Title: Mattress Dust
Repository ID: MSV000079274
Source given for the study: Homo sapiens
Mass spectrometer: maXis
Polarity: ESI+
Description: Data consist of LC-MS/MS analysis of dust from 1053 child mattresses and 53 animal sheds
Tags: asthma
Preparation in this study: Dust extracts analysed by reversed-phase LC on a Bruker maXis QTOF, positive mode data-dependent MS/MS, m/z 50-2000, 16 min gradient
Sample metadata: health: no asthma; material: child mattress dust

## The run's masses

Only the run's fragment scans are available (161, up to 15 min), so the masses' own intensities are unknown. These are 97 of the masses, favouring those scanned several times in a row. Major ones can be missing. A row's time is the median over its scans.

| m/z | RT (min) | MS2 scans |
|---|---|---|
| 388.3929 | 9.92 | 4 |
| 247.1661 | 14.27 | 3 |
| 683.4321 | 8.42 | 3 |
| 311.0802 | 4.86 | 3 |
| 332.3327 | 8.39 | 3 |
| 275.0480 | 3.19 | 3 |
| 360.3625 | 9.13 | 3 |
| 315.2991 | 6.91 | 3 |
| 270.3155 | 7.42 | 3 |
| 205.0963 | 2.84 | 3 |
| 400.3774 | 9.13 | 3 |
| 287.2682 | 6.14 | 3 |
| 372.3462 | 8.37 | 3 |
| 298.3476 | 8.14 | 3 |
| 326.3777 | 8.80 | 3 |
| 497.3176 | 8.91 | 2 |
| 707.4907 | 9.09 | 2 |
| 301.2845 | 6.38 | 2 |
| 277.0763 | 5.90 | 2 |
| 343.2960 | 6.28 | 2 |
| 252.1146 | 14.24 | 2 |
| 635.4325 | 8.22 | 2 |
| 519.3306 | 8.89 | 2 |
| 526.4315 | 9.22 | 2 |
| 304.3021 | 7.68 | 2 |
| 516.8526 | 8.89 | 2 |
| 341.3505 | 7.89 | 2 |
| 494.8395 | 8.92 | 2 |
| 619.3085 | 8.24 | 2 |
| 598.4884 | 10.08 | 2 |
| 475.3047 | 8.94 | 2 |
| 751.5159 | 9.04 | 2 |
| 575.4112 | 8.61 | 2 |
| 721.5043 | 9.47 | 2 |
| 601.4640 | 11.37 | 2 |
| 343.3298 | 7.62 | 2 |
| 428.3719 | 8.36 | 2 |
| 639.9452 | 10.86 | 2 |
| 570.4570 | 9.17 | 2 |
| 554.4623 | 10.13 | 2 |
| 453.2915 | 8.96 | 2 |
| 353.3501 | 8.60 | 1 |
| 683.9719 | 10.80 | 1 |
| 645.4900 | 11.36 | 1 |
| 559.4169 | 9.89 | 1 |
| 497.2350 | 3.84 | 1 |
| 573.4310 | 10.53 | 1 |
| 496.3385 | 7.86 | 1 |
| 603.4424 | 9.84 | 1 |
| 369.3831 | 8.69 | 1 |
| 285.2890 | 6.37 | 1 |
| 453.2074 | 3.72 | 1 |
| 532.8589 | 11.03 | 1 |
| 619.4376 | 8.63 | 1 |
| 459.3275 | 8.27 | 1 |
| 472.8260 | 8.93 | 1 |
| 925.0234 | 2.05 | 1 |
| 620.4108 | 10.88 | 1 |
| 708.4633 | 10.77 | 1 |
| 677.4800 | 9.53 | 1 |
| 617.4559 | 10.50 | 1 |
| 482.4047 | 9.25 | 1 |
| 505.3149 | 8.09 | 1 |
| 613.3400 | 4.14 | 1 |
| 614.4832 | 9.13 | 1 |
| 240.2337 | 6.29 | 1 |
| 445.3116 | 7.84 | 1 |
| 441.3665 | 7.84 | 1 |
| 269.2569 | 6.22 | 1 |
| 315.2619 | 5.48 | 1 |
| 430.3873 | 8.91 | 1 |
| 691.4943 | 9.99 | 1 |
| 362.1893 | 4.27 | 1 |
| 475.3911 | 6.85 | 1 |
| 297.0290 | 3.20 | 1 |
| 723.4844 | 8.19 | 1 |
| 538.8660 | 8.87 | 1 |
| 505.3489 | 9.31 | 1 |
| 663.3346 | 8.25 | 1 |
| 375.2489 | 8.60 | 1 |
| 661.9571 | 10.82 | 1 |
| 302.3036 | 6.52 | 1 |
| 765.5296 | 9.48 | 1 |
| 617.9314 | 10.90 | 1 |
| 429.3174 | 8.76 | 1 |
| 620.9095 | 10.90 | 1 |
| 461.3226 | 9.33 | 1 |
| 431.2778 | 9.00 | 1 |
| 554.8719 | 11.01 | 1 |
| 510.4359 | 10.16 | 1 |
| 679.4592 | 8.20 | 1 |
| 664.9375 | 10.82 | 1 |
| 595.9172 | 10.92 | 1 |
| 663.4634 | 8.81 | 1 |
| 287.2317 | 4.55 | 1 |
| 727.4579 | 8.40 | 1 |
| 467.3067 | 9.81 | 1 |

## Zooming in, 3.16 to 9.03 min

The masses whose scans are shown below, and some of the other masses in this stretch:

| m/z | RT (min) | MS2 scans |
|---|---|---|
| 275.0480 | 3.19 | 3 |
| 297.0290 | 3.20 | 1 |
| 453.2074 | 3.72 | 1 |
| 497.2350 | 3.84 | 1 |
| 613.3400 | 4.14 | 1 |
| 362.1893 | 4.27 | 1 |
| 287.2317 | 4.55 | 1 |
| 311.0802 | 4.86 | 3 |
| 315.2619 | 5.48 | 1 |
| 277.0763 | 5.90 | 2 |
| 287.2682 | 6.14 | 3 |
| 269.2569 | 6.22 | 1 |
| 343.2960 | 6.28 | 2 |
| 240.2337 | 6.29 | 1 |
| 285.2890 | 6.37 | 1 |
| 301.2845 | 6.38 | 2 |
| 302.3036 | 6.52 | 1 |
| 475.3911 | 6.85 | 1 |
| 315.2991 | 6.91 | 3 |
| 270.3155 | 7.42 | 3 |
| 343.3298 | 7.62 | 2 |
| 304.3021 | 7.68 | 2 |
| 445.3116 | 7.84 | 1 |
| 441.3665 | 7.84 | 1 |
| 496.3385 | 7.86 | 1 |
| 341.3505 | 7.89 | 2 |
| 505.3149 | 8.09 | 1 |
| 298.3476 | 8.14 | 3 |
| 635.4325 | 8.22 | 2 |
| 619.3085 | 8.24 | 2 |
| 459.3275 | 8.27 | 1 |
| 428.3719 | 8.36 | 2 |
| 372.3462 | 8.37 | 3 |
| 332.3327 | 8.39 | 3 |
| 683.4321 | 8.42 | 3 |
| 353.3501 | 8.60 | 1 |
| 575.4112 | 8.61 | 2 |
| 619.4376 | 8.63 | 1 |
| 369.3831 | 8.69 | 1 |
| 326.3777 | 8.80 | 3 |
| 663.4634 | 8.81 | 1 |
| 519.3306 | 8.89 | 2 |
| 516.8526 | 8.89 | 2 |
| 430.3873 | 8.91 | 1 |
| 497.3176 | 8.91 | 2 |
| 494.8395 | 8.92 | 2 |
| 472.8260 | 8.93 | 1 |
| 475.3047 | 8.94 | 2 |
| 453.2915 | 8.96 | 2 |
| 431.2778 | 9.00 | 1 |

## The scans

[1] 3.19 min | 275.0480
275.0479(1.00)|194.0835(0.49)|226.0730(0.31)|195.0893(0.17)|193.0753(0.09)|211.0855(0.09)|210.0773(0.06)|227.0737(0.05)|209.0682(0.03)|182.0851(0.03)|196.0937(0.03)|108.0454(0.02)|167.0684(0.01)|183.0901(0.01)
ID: Level 2: Ensulizole | C13H10N2O3S | [M+H]+ | O=S(=O)(O)c1ccc2[nH]c(-c3ccccc3)nc2c1.
Annotated peaks:
  108.0454 C6H6NO+
  193.0753 C13H9N2+ (piece *c1ccc2[nH]c(-c3ccccc3)nc2c1)
  211.0855 C13H11N2O+ (loss of O2S)
  275.0479 C13H11N2O3S+ precursor

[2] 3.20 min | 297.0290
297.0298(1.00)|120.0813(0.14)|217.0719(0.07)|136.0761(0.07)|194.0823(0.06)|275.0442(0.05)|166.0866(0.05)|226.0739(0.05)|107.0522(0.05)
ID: Elutes with scan 1, and together they fit one molecule, C13H10N2O3S, as [M+H]+ there and [M+Na]+ here. The ion is then C13H10N2NaO3S+.

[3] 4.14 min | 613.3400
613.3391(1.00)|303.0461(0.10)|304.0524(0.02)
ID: [M+Na]+ of C26H54O14, probably HO-PEG13-OH, OCCOCCOCCOCCOCCOCCOCCOCCOCCOCCOCCOCCOCCO. (p = 0.81) Likely class: Organooxygen compounds. This ion alone may not settle the call.

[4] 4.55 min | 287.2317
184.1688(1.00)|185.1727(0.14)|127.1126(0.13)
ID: [M+H]+ of C15H30N2O3, probably carboxymethyl-dimethyl-[3-(octanoylamino)propyl]azanium, CCCCCCCC(=O)NCCC[N+](C)(C)CC(=O)[O-]. (p = 0.82).
Annotated peaks:
  127.1126 C8H15O+ (piece *C(=O)CCCCCCC)
  184.1688 C11H22NO+ (piece *CCCNC(=O)CCCCCCC)
Structure candidates for C15H30N2O3 [M+H]+, most likely first:
  carboxymethyl-dimethyl-[3-(octanoylamino)propyl]azanium, CCCCCCCC(=O)NCCC[N+](C)(C)CC(=O)[O-]: 82%
  none of these: 18%

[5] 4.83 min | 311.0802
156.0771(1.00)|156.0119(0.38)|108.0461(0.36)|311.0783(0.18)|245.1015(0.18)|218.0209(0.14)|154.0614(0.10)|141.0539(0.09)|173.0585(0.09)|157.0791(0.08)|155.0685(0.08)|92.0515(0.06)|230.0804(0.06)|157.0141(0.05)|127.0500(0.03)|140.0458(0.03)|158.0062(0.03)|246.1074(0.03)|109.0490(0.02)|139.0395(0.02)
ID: [M+H]+ of C12H14N4O4S, probably Sulfadimethoxine, COc1cc(NS(=O)(=O)c2ccc(N)cc2)nc(OC)n1. (p = 0.79). Likely class: Benzene and substituted derivatives.
Annotated peaks:
  92.0515 C3H10NS+
  141.0539 C7H9O3+
  154.0614 C6H8N3O2+ (piece *Nc1cc(OC)nc(OC)n1)
  156.0119 C6H6NO2S+ (piece *S(=O)(=O)c1ccc(N)cc1)
  156.0771 C6H10N3O2+ (piece *Nc1cc(OC)nc(OC)n1)
  245.1015 C12H13N4O2+ (loss of H2O2S)
  311.0783 C12H15N4O4S+ precursor
Structure candidates for C12H14N4O4S [M+H]+, most likely first:
  Sulfadimethoxine, COc1cc(NS(=O)(=O)c2ccc(N)cc2)nc(OC)n1: 79%
  sulphamoprine, COc1cc(OC)nc(NS(=O)(=O)c2ccc(N)cc2)n1: 9%
  Sulfadoxine, COc1ncnc(NS(=O)(=O)c2ccc(N)cc2)c1OC: 5%
  none of these: 7%

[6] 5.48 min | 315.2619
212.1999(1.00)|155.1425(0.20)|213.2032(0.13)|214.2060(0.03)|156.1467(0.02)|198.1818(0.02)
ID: Tentatively 2-[3-(decanoylamino)propyl-dimethylazaniumyl]acetate, CCCCCCCCCC(=O)NCCC[N+](C)(C)CC(=O)[O-] (C17H34N2O3, [M+H]+). (p = 0.53).
Annotated peaks:
  155.1425 C10H19O+
  212.1999 C13H26NO+
Structure candidates for C17H34N2O3 [M+H]+, most likely first:
  2-[3-(decanoylamino)propyl-dimethylazaniumyl]acetate, CCCCCCCCCC(=O)NCCC[N+](C)(C)CC(=O)[O-]: 53%
  none of these: 47%

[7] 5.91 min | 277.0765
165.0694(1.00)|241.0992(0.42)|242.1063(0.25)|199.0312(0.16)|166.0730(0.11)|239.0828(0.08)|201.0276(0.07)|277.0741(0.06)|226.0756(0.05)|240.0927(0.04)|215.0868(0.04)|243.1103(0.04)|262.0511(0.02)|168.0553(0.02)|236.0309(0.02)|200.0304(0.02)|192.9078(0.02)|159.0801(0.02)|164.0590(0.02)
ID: [M+H-H2O]+ of C19H15ClO, probably (2-Chlorophenyl)diphenylmethanol, OC(c1ccccc1)(c1ccccc1)c1ccccc1Cl. (p = 0.76). Likely class: Triphenyl compounds.
Annotated peaks:
  165.0694 C13H9+
  199.0312 C13H8Cl+ (loss of C6H6)
  241.0992 C19H13+ (loss of HCl)
Structure candidates for C19H15ClO [M+H-H2O]+, most likely first:
  (2-Chlorophenyl)diphenylmethanol, OC(c1ccccc1)(c1ccccc1)c1ccccc1Cl: 76%
  none of these: 24%

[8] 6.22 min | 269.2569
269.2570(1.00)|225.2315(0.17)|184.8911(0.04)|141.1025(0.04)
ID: Ion formula C16H33N2O+; adduct and structure open. A better scan would help confirm this. (p = 0.93).
Annotated peaks:
  141.1025 C7H13N2O+
  225.2315 C14H29N2+ (loss of C2H4O)
  269.2570 C16H33N2O+ precursor
Structure candidates, most likely first:
  2-(2-undecyl-4,5-dihydroimidazol-1-yl)ethanol, CCCCCCCCCCCC1=NCCN1CCO as [M+H]+: 9%
  CCCCCCCCCCC1=NCC[N+]1(C)CCO as [M]+ (in silico): 4%
  none of these: 87%

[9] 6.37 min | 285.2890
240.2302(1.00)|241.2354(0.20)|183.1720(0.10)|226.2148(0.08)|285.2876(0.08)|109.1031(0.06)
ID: [M+H]+ of C17H36N2O; a weak lead is N-[3-(Dimethylamino)propyl]dodecanamide, CCCCCCCCCCCC(=O)NCCCN(C)C or something close to it. (p = 0.53).
Annotated peaks:
  226.2148 C14H28NO+ (loss of C3H9N)
  240.2302 C15H30NO+ (loss of C2H7N)
  285.2876 C17H37N2O+ precursor
Structure candidates for C17H36N2O [M+H]+, most likely first:
  N-[3-(Dimethylamino)propyl]dodecanamide, CCCCCCCCCCCC(=O)NCCCN(C)C: 38%
  N-[2-(dimethylamino)ethyl]tridecanamide, CCCCCCCCCCCCC(=O)NCCN(C)C: 19%
  N-[3-(ethylamino)propyl]dodecanamide, CCCCCCCCCCCC(=O)NCCCNCC: 8%
  none of these: 35%

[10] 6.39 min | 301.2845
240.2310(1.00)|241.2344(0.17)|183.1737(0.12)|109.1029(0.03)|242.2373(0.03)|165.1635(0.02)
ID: [M+H]+ of C17H36N2O2; probably lauramidopropyl dimethylamine oxide, CCCCCCCCCCCC(=O)NCCC[N+](C)(C)[O-] or a near isomer. (p = 0.76).
Annotated peaks:
  183.1737 C12H23O+
  240.2310 C15H30NO+ (loss of C2H7NO)

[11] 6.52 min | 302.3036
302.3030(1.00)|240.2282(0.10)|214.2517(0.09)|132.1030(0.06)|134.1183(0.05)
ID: Best ion formula, uncertain: C18H40NO2+. A better scan would help confirm this. (p = 0.75).
Annotated peaks:
  132.1030 C6H14NO2+
  134.1183 C6H16NO2+
  214.2517 C14H32N+ (loss of C4H8O2)
  302.3030 C18H40NO2+ precursor

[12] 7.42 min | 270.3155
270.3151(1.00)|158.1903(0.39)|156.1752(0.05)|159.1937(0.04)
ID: [M]+ of C18H40N, probably Dimethyldioctylammonium, CCCCCCCC[N+](C)(C)CCCCCCCC. (p = 0.83). Likely class: Organonitrogen compounds.
Annotated peaks:
  156.1752 C10H22N+
  158.1903 C10H24N+
  270.3151 C18H40N+ precursor
Structure candidates for C18H40N [M]+, most likely first:
  Dimethyldioctylammonium, CCCCCCCC[N+](C)(C)CCCCCCCC: 83%
  none of these: 17%

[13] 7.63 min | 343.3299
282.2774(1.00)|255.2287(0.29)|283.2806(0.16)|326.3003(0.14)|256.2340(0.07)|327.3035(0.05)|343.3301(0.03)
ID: Likely formula C20H42N2O2 ([M+H]+, ion C20H43N2O2+). (p = 0.99).
Annotated peaks:
  255.2287 C16H31O2+ (loss of C4H12N2)
  282.2774 C18H36NO+ (loss of C2H7NO)
  343.3301 C20H43N2O2+ precursor

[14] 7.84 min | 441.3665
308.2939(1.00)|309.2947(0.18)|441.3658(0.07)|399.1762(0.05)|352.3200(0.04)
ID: Best ion formula, uncertain: C25H49N2O4+. (p = 0.61).
Annotated peaks:
  308.2939 C20H38NO+
  441.3658 C25H49N2O4+ precursor
Structure candidates for C25H48N2O4 [M+H]+, most likely first:
  CCCCCCCCC=CCCCCCCCC(=O)NCCN(CCO)CCC(=O)O: 6%
  CCCCCCCCC=CCCCCCCCC(=O)NCCN(CCO)C(C)C(=O)O (in silico): 5%
  none of these: 89%

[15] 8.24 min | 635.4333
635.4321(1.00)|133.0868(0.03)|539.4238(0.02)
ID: Likely formula C31H64O11 ([M+Na]+, ion C31H64NaO11+). (p = 0.81). Likely class: Organooxygen compounds. This ion alone may not settle the call.
Annotated peaks:
  133.0868 C6H13O3+
  539.4238 C30H60NaO6+ (loss of CH4O5)
  635.4321 C31H64NaO11+ precursor

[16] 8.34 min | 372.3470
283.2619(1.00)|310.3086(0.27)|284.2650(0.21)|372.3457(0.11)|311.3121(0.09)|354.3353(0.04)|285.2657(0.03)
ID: Likely formula C22H45NO3 ([M+H]+, ion C22H46NO3+). (p = 0.82).
Annotated peaks:
  283.2619 C18H35O2+ (loss of C4H11NO)
  310.3086 C20H40NO+ (loss of C2H6O2)
  354.3353 C22H44NO2+ (loss of H2O)
  372.3457 C22H46NO3+ precursor
Structure candidates for C22H46NO3 [M]+, most likely first:
  2-hexadecanoyloxyethyl-(2-hydroxyethyl)-dimethylazanium, CCCCCCCCCCCCCCCC(=O)OCC[N+](C)(C)CCO: 11%
  none of these: 89%

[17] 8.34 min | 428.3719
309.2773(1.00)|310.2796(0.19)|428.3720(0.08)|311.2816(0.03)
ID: [M]+ of C25H50NO4; a weak lead is CCCCCCCCC=CCCCCCCCC(=O)OCC[N+](C)(CCO)CCO or something close to it. (p = 0.59).
Annotated peaks:
  309.2773 C20H37O2+
  428.3720 C25H50NO4+ precursor

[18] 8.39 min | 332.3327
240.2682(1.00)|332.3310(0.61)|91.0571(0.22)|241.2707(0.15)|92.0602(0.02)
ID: [M]+ of C23H42N; a weak lead is dodecyl-[(4-ethylphenyl)methyl]-dimethylazanium, CCCCCCCCCCCC[N+](C)(C)Cc1ccc(CC)cc1 or something close to it. A better scan would help confirm this. (p = 0.54).
Annotated peaks:
  240.2682 C16H34N+ (loss of C7H8)
  332.3310 C23H42N+ precursor

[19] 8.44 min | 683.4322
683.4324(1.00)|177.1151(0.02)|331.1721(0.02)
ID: Best ion formula, uncertain: C37H63O11+. A better scan would help confirm this.

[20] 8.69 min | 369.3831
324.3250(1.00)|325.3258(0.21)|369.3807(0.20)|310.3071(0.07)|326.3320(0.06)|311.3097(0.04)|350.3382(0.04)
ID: [M+H]+ of C23H48N2O; probably Stearamidopropyl dimethylamine, CCCCCCCCCCCCCCCCCC(=O)NCCCN(C)C or a near isomer. (p = 0.80). Likely class: Fatty Acyls.
Annotated peaks:
  310.3071 C20H40NO+ (loss of C3H9N)
  324.3250 C21H42NO+ (loss of C2H7N)
  369.3807 C23H49N2O+ precursor

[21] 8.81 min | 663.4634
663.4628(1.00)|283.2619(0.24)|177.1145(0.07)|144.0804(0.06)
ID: [M+Na]+ of C33H68O11; a weak lead is C13-Alcohol-10-ethoxylate, CCCCCCCCCCCCCOCCOCCOCCOCCOCCOCCOCCOCCOCCOCCO or something close to it. This ion alone may not settle the call. (p = 0.51).
Annotated peaks:
  283.2619 C18H35O2+
  663.4628 C33H68NaO11+ precursor

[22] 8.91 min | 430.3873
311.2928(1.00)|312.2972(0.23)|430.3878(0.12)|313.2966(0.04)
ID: [M]+ of C25H52NO4; a weak lead is bis(2-hydroxyethyl)-methyl-(2-octadecanoyloxyethyl)azanium, CCCCCCCCCCCCCCCCCC(=O)OCC[N+](C)(CCO)CCO or something close to it. (p = 0.62).
Annotated peaks:
  311.2928 C20H39O2+
  430.3878 C25H52NO4+ precursor

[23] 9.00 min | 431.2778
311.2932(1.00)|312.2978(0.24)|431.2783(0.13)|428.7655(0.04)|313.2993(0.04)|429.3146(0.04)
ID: Best ion formula, uncertain: C26H39O5+. A better scan would help confirm this.

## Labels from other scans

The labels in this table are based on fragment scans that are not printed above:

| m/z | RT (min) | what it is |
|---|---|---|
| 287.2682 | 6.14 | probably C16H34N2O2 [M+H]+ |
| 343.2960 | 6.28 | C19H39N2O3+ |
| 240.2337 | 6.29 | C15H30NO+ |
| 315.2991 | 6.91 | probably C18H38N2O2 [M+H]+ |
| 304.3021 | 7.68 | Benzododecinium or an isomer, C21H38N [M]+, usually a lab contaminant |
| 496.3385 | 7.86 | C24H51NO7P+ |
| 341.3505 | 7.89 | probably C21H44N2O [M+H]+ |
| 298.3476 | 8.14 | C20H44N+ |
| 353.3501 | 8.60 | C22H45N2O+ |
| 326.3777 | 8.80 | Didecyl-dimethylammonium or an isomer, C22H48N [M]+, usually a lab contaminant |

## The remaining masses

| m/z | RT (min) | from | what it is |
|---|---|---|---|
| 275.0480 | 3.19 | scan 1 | putatively Ensulizole, C13H10N2O3S [M+H]+, usually a lab contaminant |
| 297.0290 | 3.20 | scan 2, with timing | probably [M+Na]+ of the molecule that gives 275.0480 (putatively Ensulizole), usually a lab contaminant |
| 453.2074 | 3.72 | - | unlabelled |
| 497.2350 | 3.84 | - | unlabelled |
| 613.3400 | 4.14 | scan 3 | likely HO-PEG13-OH, C26H54O14 [M+Na]+, usually a lab contaminant |
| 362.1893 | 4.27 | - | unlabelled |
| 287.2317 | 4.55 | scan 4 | likely carboxymethyl-dimethyl-[3-(octanoylamino)propyl]azanium, C15H30N2O3 [M+H]+, usually a lab contaminant |
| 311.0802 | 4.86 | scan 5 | likely Sulfadimethoxine, C12H14N4O4S [M+H]+, often an added standard |
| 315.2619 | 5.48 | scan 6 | tentatively 2-[3-(decanoylamino)propyl-dimethylazaniumyl]acetate, C17H34N2O3 [M+H]+, usually a lab contaminant |
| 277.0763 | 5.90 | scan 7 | likely (2-Chlorophenyl)diphenylmethanol, C19H15ClO [M+H-H2O]+ |
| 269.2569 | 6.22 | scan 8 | probably C16H33N2O+ |
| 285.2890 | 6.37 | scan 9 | tentatively N-[3-(Dimethylamino)propyl]dodecanamide or an isomer, C17H36N2O [M+H]+, usually a lab contaminant |
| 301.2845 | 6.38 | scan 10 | likely lauramidopropyl dimethylamine oxide or an isomer, C17H36N2O2 [M+H]+, usually a lab contaminant |
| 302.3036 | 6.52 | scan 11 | tentatively C18H40NO2+ |
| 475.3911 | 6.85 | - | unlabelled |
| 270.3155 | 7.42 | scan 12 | likely Dimethyldioctylammonium, C18H40N [M]+, usually a lab contaminant |
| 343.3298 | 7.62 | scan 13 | probably C20H42N2O2 [M+H]+ |
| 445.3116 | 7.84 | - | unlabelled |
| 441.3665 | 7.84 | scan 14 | tentatively C25H49N2O4+ |
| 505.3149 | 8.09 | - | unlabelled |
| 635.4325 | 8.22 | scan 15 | probably C31H64O11 [M+Na]+ |
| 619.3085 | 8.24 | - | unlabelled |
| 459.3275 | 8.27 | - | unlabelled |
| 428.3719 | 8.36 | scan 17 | tentatively CCCCCCCCC=CCCCCCCCC(=O)OCC[N+](C)(CCO)CCO or an isomer, C25H50NO4 [M]+, usually a lab contaminant |
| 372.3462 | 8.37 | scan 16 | probably C22H45NO3 [M+H]+ |
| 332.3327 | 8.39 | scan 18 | tentatively dodecyl-[(4-ethylphenyl)methyl]-dimethylazanium or an isomer, C23H42N [M]+, usually a lab contaminant |
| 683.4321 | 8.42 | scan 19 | tentatively C37H63O11+ |
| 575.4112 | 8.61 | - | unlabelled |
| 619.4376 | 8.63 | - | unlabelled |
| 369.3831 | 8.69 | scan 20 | likely Stearamidopropyl dimethylamine or an isomer, C23H48N2O [M+H]+, usually a lab contaminant |
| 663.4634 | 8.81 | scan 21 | tentatively C13-Alcohol-10-ethoxylate or an isomer, C33H68O11 [M+Na]+, usually a lab contaminant |
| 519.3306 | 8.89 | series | likely a PEG-type polymer or detergent, one of a series 44.026 Da apart in neutral mass |
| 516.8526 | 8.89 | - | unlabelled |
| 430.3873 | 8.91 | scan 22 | tentatively bis(2-hydroxyethyl)-methyl-(2-octadecanoyloxyethyl)azanium or an isomer, C25H52NO4 [M]+, usually a lab contaminant |
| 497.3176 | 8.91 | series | likely a PEG-type polymer or detergent, one of a series 44.026 Da apart in neutral mass |
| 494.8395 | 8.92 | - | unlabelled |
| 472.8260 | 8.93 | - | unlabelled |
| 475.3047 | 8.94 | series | likely a PEG-type polymer or detergent, one of a series 44.026 Da apart in neutral mass |
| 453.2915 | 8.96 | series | likely a PEG-type polymer or detergent, one of a series 44.026 Da apart in neutral mass |
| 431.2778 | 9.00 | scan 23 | tentatively C26H39O5+, in a PEG-type series, so probably a contaminant |

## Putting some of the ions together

- At 3.19 min, 2 masses probably come from one molecule, putatively Ensulizole (C13H10N2O3S), usually a lab contaminant: 275.0480 [M+H]+ and 297.0290 [M+Na]+.